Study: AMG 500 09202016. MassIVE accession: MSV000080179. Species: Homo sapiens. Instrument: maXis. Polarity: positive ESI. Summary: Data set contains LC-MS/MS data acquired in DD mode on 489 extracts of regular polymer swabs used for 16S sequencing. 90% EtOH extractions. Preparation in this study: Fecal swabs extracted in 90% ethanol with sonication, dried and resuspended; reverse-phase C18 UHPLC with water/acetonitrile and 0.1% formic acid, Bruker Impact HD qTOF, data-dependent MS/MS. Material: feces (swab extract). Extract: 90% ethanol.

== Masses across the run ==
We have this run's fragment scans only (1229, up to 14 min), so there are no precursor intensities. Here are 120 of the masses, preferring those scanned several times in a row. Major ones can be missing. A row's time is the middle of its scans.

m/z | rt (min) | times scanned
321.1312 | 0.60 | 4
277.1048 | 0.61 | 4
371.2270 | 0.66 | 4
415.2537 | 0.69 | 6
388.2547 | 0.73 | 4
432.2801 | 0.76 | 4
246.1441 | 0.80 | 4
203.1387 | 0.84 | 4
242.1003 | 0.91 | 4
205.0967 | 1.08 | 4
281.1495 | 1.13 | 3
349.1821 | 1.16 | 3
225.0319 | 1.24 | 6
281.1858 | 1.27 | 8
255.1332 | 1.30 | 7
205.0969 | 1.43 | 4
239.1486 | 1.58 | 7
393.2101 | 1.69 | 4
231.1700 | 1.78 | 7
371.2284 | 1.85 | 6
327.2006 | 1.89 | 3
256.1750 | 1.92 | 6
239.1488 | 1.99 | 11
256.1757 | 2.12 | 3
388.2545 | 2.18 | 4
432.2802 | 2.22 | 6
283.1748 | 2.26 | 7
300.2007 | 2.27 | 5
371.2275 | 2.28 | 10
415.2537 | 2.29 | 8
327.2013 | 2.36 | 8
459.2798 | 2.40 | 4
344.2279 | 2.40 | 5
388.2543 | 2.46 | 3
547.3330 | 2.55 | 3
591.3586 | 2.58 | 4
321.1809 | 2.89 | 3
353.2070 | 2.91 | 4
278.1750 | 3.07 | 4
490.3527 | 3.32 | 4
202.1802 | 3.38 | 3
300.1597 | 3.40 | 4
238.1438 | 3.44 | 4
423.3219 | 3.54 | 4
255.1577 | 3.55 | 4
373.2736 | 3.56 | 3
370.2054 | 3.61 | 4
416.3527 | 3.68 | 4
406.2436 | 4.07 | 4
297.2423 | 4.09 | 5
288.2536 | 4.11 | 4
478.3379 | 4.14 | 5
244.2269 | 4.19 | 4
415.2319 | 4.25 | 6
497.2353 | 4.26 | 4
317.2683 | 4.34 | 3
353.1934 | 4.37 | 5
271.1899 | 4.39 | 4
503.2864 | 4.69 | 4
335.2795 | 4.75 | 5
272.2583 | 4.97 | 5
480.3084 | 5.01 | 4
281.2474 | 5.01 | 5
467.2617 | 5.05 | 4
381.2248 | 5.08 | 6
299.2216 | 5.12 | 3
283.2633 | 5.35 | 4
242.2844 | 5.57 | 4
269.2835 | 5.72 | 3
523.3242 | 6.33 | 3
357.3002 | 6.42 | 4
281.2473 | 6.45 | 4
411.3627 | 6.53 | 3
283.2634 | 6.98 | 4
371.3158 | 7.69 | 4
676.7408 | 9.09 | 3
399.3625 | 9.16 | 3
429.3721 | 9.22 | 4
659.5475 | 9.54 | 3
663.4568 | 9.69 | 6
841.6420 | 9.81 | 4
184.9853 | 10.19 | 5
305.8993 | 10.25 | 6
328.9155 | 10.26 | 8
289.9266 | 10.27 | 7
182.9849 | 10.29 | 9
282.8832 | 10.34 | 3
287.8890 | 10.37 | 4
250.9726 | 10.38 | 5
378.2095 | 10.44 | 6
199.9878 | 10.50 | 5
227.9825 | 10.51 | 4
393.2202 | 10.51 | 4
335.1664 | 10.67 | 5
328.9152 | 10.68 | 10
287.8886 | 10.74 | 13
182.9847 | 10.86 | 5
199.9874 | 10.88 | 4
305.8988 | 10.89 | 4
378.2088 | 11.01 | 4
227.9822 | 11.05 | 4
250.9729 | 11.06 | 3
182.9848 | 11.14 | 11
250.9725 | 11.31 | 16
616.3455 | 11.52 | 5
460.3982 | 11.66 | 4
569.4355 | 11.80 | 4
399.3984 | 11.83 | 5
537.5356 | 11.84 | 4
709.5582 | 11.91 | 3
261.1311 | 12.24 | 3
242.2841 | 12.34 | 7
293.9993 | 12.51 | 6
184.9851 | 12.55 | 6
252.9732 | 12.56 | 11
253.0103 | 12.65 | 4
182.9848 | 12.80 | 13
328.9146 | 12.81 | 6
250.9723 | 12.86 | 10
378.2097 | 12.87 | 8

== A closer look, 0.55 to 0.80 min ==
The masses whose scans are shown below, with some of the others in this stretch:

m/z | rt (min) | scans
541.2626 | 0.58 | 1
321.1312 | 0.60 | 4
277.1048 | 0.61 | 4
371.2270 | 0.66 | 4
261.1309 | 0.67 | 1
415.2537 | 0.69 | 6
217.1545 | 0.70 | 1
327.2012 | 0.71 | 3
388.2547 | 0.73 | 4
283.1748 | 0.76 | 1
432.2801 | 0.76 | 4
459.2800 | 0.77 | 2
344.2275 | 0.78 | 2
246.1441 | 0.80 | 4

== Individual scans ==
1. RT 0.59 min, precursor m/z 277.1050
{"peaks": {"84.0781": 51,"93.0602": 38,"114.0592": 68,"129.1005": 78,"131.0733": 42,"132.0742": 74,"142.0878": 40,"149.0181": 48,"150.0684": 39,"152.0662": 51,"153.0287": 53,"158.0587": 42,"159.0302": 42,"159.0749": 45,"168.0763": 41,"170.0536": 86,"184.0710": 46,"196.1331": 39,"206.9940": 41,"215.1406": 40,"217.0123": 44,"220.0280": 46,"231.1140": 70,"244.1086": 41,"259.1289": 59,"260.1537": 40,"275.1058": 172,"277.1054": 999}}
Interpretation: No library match. Formula: undetermined.

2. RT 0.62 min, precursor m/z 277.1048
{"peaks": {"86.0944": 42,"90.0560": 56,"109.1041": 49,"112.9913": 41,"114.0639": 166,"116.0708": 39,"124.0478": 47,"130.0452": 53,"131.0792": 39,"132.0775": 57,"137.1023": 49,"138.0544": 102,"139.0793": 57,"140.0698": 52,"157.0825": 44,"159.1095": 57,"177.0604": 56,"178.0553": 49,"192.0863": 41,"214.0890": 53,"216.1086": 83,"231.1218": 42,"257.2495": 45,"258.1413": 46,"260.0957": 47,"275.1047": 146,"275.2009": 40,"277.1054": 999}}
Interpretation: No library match. Formula: undetermined. Fragments with one fitting formula: 140.0698 C7H10NO2+, 138.0544 C7H8NO2+.

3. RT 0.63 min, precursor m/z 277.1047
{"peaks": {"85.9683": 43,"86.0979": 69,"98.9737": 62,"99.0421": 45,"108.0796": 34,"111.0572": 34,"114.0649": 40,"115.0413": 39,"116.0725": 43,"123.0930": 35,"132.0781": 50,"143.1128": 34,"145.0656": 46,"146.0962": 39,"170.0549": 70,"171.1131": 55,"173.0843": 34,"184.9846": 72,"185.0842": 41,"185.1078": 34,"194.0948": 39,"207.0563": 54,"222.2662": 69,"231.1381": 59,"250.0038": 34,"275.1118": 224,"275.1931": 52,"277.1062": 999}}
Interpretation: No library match. Formula: undetermined. Fragments with one fitting formula: 170.0549 C6H8N3O3+, 146.0962 C10H12N+, 108.0796 C7H10N+.

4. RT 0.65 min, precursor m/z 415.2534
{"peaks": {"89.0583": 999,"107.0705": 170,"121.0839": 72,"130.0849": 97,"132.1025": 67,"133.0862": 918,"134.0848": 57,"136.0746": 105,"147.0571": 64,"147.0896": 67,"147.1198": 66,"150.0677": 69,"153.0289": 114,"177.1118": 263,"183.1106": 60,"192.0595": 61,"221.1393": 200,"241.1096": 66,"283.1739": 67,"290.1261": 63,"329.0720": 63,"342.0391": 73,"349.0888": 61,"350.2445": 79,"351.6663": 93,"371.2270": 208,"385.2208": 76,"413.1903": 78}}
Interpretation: Likely Nonaethylene glycol, OCCOCCOCCOCCOCCOCCOCCOCCOCCO (C18H38O10, [M+H]+). (p = 0.82).
Chance of each structure for C18H38O10 [M+H]+: 0.82 Nonaethylene glycol, OCCOCCOCCOCCOCCOCCOCCOCCOCCO; 0.03 OCCOCCOCCOCCOCCOCC(O)CCC(CO)(CO)CO; 0.15 something else
Peak assignments: 371.2270 C16H35O9+ loss of C2H4O; 283.1739 C12H27O7+ from *OCCOCCOCCOCCOCCOCCO; 177.1118 C8H17O4+ from *CCOCCOCCOCCO; 133.0862 C6H13O3+ from *CCOCCOCCO; 107.0705 C4H11O3+ from *OCCOCCO; 89.0583 C4H9O2+ from *CCOCCO

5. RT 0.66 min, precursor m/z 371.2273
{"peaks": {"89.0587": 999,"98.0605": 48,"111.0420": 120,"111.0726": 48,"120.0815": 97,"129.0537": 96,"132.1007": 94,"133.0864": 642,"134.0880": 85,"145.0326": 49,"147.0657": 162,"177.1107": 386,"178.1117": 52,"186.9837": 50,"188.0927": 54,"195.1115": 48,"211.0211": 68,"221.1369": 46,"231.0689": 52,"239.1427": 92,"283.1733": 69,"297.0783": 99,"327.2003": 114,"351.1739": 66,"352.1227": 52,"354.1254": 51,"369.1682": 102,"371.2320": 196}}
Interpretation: Best ion formula, uncertain: C16H35O9+. Possibly formed in the source. (p = 0.87).
Peak assignments: 327.2003 C14H31O8+ loss of C2H4O; 283.1733 C12H27O7+ loss of C4H8O2; 231.0689 C6H15O9+; 221.1369 C10H21O5+; 177.1107 C8H17O4+; 129.0537 C6H9O3+; 89.0587 C4H9O2+

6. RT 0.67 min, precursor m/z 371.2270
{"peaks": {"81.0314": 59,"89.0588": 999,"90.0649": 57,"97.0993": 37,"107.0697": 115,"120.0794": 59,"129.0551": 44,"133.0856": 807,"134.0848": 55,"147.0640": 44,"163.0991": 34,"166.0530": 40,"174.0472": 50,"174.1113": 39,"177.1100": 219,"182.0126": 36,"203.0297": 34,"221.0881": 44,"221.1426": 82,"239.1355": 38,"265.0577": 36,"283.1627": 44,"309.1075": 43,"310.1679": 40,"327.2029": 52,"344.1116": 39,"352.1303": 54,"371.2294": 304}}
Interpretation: Composition C16H35O9+; not identified further. A better scan would help confirm this. (p = 0.97).
Peak assignments: 371.2294 C16H35O9+ precursor; 147.0640 C6H11O4+; 133.0856 C6H13O3+; 107.0697 C4H11O3+; 89.0588 C4H9O2+

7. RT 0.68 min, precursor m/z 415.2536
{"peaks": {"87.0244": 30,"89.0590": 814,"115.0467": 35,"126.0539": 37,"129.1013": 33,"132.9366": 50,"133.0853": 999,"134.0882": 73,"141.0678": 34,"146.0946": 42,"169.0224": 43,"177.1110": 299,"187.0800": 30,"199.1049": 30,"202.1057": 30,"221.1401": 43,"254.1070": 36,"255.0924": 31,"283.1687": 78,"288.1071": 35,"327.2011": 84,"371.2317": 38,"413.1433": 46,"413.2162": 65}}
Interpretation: Likely Nonaethylene glycol, OCCOCCOCCOCCOCCOCCOCCOCCOCCO (C18H38O10, [M+H]+). (p = 0.90). Class: Organooxygen compounds. A better scan would help confirm this.
Chance of each structure for C18H38O10 [M+H]+: 0.90 Nonaethylene glycol, OCCOCCOCCOCCOCCOCCOCCOCCOCCO; 0.10 something else
Peak assignments: 327.2011 C14H31O8+ from *OCCOCCOCCOCCOCCOCCOCCO; 177.1110 C8H17O4+ from *CCOCCOCCOCCO; 133.0853 C6H13O3+ from *CCOCCOCCO; 89.0590 C4H9O2+ from *CCOCCO

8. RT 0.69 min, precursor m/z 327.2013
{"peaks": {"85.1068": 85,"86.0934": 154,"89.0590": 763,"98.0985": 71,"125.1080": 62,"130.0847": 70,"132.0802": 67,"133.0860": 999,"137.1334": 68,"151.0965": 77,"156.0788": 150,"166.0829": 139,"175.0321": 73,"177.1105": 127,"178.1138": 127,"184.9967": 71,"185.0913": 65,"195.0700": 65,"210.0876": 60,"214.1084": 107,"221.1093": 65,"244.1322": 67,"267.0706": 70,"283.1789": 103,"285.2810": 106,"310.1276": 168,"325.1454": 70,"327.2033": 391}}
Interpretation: [M+H]+ of C14H30O8: heptaethylene glycol, OCCOCCOCCOCCOCCOCCOCCO, or an isomer much like it. (p = 1.00). Class: Organooxygen compounds.
Chance of each structure for C14H30O8 [M+H]+: 0.29 heptaethylene glycol, OCCOCCOCCOCCOCCOCCOCCO; 0.71 something else
Peak assignments: 327.2033 C14H31O8+ precursor; 177.1105 C8H17O4+; 151.0965 C6H15O4+; 133.0860 C6H13O3+; 89.0590 C4H9O2+

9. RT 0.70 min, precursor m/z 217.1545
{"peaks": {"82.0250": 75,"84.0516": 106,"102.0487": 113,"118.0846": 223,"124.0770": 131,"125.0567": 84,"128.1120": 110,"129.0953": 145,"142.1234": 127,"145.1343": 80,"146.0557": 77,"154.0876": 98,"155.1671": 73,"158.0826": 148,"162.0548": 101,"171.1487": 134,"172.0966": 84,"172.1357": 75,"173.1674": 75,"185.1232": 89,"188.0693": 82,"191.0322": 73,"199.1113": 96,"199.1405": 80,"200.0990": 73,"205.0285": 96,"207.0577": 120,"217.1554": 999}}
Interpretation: Best ion formula, uncertain: C10H21N2O3+. The call may need more than this one scan.

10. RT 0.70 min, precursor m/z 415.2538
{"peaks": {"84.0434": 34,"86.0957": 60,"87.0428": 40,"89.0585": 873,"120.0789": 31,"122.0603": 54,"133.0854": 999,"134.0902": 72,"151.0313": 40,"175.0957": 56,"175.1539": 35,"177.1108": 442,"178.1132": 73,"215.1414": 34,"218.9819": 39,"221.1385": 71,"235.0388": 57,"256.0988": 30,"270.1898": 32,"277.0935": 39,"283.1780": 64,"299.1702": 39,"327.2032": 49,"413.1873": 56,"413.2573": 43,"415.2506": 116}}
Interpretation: Likely Nonaethylene glycol, OCCOCCOCCOCCOCCOCCOCCOCCOCCO (C18H38O10, [M+H]+). (p = 0.90). Class: Organooxygen compounds. A better scan would help confirm this.
Chance of each structure for C18H38O10 [M+H]+: 0.90 Nonaethylene glycol, OCCOCCOCCOCCOCCOCCOCCOCCOCCO; 0.10 something else
Peak assignments: 415.2506 C18H39O10+ precursor; 177.1108 C8H17O4+ from *CCOCCOCCOCCO; 175.0957 C8H15O4+; 133.0854 C6H13O3+ from *CCOCCOCCO; 89.0585 C4H9O2+ from *CCOCCO; 87.0428 C4H7O2+

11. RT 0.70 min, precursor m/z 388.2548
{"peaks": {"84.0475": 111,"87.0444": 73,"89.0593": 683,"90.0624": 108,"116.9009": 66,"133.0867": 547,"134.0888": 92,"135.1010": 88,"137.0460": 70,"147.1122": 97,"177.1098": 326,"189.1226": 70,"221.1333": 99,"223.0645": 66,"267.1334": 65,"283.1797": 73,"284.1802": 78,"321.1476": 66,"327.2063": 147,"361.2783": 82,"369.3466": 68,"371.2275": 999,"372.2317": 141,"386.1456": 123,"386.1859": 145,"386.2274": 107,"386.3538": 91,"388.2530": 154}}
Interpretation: Tentatively Octaethylene glycol, OCCOCCOCCOCCOCCOCCOCCOCCO or a related isomer (C16H34O9, [M+NH4]+).

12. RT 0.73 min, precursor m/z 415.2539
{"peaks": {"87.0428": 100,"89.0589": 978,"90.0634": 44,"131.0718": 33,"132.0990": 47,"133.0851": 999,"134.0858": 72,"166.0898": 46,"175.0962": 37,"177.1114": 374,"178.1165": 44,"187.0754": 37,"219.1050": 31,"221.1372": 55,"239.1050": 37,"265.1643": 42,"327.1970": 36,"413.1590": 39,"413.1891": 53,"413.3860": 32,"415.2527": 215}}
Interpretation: Level 3: C18H38O10 | [M+H]+ | Nonaethylene glycol or isomer | OCCOCCOCCOCCOCCOCCOCCOCCOCCO. Class: Organic oxygen compounds / Organooxygen compounds.
Peak assignments: 415.2527 C18H39O10+ precursor; 265.1643 C12H25O6+; 221.1372 C10H21O5+; 177.1114 C8H17O4+; 175.0962 C8H15O4+; 133.0851 C6H13O3+; 89.0589 C4H9O2+; 87.0428 C4H7O2+

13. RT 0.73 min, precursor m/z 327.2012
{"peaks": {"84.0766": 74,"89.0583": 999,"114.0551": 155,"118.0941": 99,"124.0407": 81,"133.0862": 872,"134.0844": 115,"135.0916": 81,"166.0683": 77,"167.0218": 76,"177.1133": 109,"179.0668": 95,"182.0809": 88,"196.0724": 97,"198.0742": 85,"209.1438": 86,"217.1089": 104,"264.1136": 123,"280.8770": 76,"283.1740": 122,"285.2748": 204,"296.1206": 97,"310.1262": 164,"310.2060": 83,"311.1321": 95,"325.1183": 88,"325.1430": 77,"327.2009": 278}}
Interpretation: [M+H]+ of C14H30O8; best candidate, uncertain: heptaethylene glycol, OCCOCCOCCOCCOCCOCCOCCO. (p = 0.58).
Chance of each structure for C14H30O8 [M+H]+: 0.58 heptaethylene glycol, OCCOCCOCCOCCOCCOCCOCCO; 0.42 something else
Peak assignments: 327.2009 C14H31O8+ precursor; 283.1740 C12H27O7+ loss of C2H4O; 133.0862 C6H13O3+; 89.0583 C4H9O2+

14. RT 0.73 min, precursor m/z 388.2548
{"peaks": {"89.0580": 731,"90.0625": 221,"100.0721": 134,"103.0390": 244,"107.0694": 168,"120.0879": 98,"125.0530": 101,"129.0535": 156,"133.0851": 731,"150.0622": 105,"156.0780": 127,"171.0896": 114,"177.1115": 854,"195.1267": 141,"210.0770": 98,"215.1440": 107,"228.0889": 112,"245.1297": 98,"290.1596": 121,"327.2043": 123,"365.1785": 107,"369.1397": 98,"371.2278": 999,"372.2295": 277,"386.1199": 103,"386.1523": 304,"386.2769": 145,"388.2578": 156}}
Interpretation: Best ion formula, uncertain: C16H38NO9+. A better scan would help confirm this.

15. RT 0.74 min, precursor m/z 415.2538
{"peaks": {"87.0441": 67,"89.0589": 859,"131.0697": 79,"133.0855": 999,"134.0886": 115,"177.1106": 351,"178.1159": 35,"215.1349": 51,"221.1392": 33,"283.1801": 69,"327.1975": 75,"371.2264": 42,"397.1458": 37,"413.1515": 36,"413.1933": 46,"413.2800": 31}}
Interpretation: Likely Nonaethylene glycol, OCCOCCOCCOCCOCCOCCOCCOCCOCCO (C18H38O10, [M+H]+). (p = 0.83). Class: Organooxygen compounds.
Chance of each structure for C18H38O10 [M+H]+: 0.83 Nonaethylene glycol, OCCOCCOCCOCCOCCOCCOCCOCCOCCO; 0.17 something else
Peak assignments: 371.2264 C16H35O9+ loss of C2H4O; 177.1106 C8H17O4+ from *CCOCCOCCOCCO; 133.0855 C6H13O3+ from *CCOCCOCCO; 131.0697 C6H11O3+; 89.0589 C4H9O2+ from *CCOCCO; 87.0441 C4H7O2+

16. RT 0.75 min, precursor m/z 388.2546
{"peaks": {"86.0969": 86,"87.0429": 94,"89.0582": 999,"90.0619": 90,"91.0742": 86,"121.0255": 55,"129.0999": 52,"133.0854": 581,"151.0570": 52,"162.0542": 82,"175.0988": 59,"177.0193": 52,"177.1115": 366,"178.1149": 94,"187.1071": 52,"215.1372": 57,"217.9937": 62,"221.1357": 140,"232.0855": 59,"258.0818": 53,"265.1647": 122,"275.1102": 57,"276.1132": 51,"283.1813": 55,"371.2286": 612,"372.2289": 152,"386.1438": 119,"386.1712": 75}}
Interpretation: Best ion formula, uncertain: C16H38NO9+. A better scan would help confirm this.

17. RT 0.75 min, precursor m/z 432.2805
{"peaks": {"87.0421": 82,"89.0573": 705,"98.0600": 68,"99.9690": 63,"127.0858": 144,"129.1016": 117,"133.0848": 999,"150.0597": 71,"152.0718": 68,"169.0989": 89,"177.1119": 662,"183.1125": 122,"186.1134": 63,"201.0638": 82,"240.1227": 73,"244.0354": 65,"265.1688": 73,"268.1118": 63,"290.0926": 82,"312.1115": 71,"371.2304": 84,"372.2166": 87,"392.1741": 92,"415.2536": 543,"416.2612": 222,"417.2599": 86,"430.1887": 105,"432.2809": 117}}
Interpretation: Comes out with scan 4, and together they fit one molecule, C18H38O10, as [M+H]+ there and [M+NH4]+ here. So this ion is probably C18H42NO10+.
Peak assignments: 432.2809 C18H42NO10+ precursor; 415.2536 C18H39O10+ loss of NH3; 177.1119 C8H17O4+; 133.0848 C6H13O3+; 98.0600 C5H8NO+

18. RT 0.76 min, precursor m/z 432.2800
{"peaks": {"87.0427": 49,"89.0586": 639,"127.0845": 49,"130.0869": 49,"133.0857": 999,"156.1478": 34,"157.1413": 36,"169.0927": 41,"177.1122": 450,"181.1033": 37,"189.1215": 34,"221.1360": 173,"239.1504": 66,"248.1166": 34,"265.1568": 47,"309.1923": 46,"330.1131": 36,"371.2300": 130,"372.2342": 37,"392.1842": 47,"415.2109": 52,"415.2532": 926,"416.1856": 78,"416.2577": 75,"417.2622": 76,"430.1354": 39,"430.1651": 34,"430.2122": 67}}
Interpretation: Elutes with scan 4, and the two masses fit one molecule, C18H38O10, as [M+H]+ there and [M+NH4]+ here. The ion is then C18H42NO10+.
Peak assignments: 415.2532 C18H39O10+ loss of NH3; 177.1122 C8H17O4+; 133.0857 C6H13O3+; 89.0586 C4H9O2+; 87.0427 C4H7O2+

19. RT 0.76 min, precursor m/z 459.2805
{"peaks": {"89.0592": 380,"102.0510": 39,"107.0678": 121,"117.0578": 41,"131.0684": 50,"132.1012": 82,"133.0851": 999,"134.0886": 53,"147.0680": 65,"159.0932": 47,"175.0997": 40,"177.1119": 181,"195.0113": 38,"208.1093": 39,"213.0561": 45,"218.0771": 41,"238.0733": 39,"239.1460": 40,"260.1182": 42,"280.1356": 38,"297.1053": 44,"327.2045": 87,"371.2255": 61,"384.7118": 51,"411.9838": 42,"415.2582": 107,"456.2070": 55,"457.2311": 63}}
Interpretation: [M+H]+ of C20H42O11; best candidate, uncertain: decaethylene glycol, OCCOCCOCCOCCOCCOCCOCCOCCOCCOCCO. (p = 0.65). Class: Organooxygen compounds.
Chance of each structure for C20H42O11 [M+H]+: 0.65 decaethylene glycol, OCCOCCOCCOCCOCCOCCOCCOCCOCCOCCO; 0.35 something else
Peak assignments: 371.2255 C16H35O9+ loss of C4H8O2; 177.1119 C8H17O4+; 133.0851 C6H13O3+; 89.0592 C4H9O2+

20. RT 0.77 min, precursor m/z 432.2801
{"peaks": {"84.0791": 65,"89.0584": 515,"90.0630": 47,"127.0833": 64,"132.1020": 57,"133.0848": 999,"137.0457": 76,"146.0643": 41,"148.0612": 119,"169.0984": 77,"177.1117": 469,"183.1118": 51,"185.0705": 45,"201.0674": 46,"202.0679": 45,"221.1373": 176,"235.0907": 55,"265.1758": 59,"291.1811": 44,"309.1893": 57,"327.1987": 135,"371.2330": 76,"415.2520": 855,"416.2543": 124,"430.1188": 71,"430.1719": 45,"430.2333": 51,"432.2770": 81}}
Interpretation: Appears at about the same time as scan 4, and together they fit one molecule, C18H38O10, as [M+H]+ there and [M+NH4]+ here. The ion is then C18H42NO10+.
Peak assignments: 432.2770 C18H42NO10+ precursor; 415.2520 C18H39O10+ loss of NH3; 327.1987 C14H31O8+; 221.1373 C10H21O5+; 177.1117 C8H17O4+; 133.0848 C6H13O3+; 132.1020 C6H14NO2+; 89.0584 C4H9O2+

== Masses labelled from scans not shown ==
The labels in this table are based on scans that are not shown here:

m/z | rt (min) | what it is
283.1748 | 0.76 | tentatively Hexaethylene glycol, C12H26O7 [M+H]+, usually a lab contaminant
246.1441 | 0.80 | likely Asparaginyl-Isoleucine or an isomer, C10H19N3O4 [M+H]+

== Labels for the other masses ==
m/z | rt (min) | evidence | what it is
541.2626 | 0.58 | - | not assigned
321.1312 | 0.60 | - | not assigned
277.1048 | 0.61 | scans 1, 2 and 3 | not assigned
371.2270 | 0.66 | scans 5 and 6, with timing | probably [M+H]+ of the molecule that gives 388.2547 (tentatively Octaethylene glycol or an isomer), usually a lab contaminant
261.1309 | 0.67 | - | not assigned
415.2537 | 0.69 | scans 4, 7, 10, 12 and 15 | likely Nonaethylene glycol, C18H38O10 [M+H]+, usually a lab contaminant
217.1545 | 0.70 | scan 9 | tentatively C10H21N2O3+
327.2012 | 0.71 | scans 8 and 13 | heptaethylene glycol or an isomer, C14H30O8 [M+H]+, usually a lab contaminant
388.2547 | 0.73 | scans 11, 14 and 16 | tentatively Octaethylene glycol or an isomer, C16H34O9 [M+NH4]+, usually a lab contaminant
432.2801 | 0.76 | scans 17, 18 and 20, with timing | probably [M+NH4]+ of the molecule that gives 415.2537 (likely Nonaethylene glycol), usually a lab contaminant
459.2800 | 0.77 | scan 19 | tentatively decaethylene glycol, C20H42O11 [M+H]+, usually a lab contaminant
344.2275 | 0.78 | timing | probably [M+NH4]+ of the molecule that gives 327.2012 (heptaethylene glycol or an isomer), usually a lab contaminant

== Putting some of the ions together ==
- At 0.69 min, 2 masses probably come from one molecule, likely Nonaethylene glycol (C18H38O10), usually a lab contaminant: 415.2537 [M+H]+ and 432.2801 [M+NH4]+.
- At 0.71 min, 2 masses probably come from one molecule, heptaethylene glycol or an isomer (C14H30O8), usually a lab contaminant: 327.2012 [M+H]+ and 344.2275 [M+NH4]+.
- At 0.73 min, 2 masses probably come from one molecule, tentatively Octaethylene glycol or an isomer (C16H34O9), usually a lab contaminant: 388.2547 [M+NH4]+ and 371.2270 [M+H]+.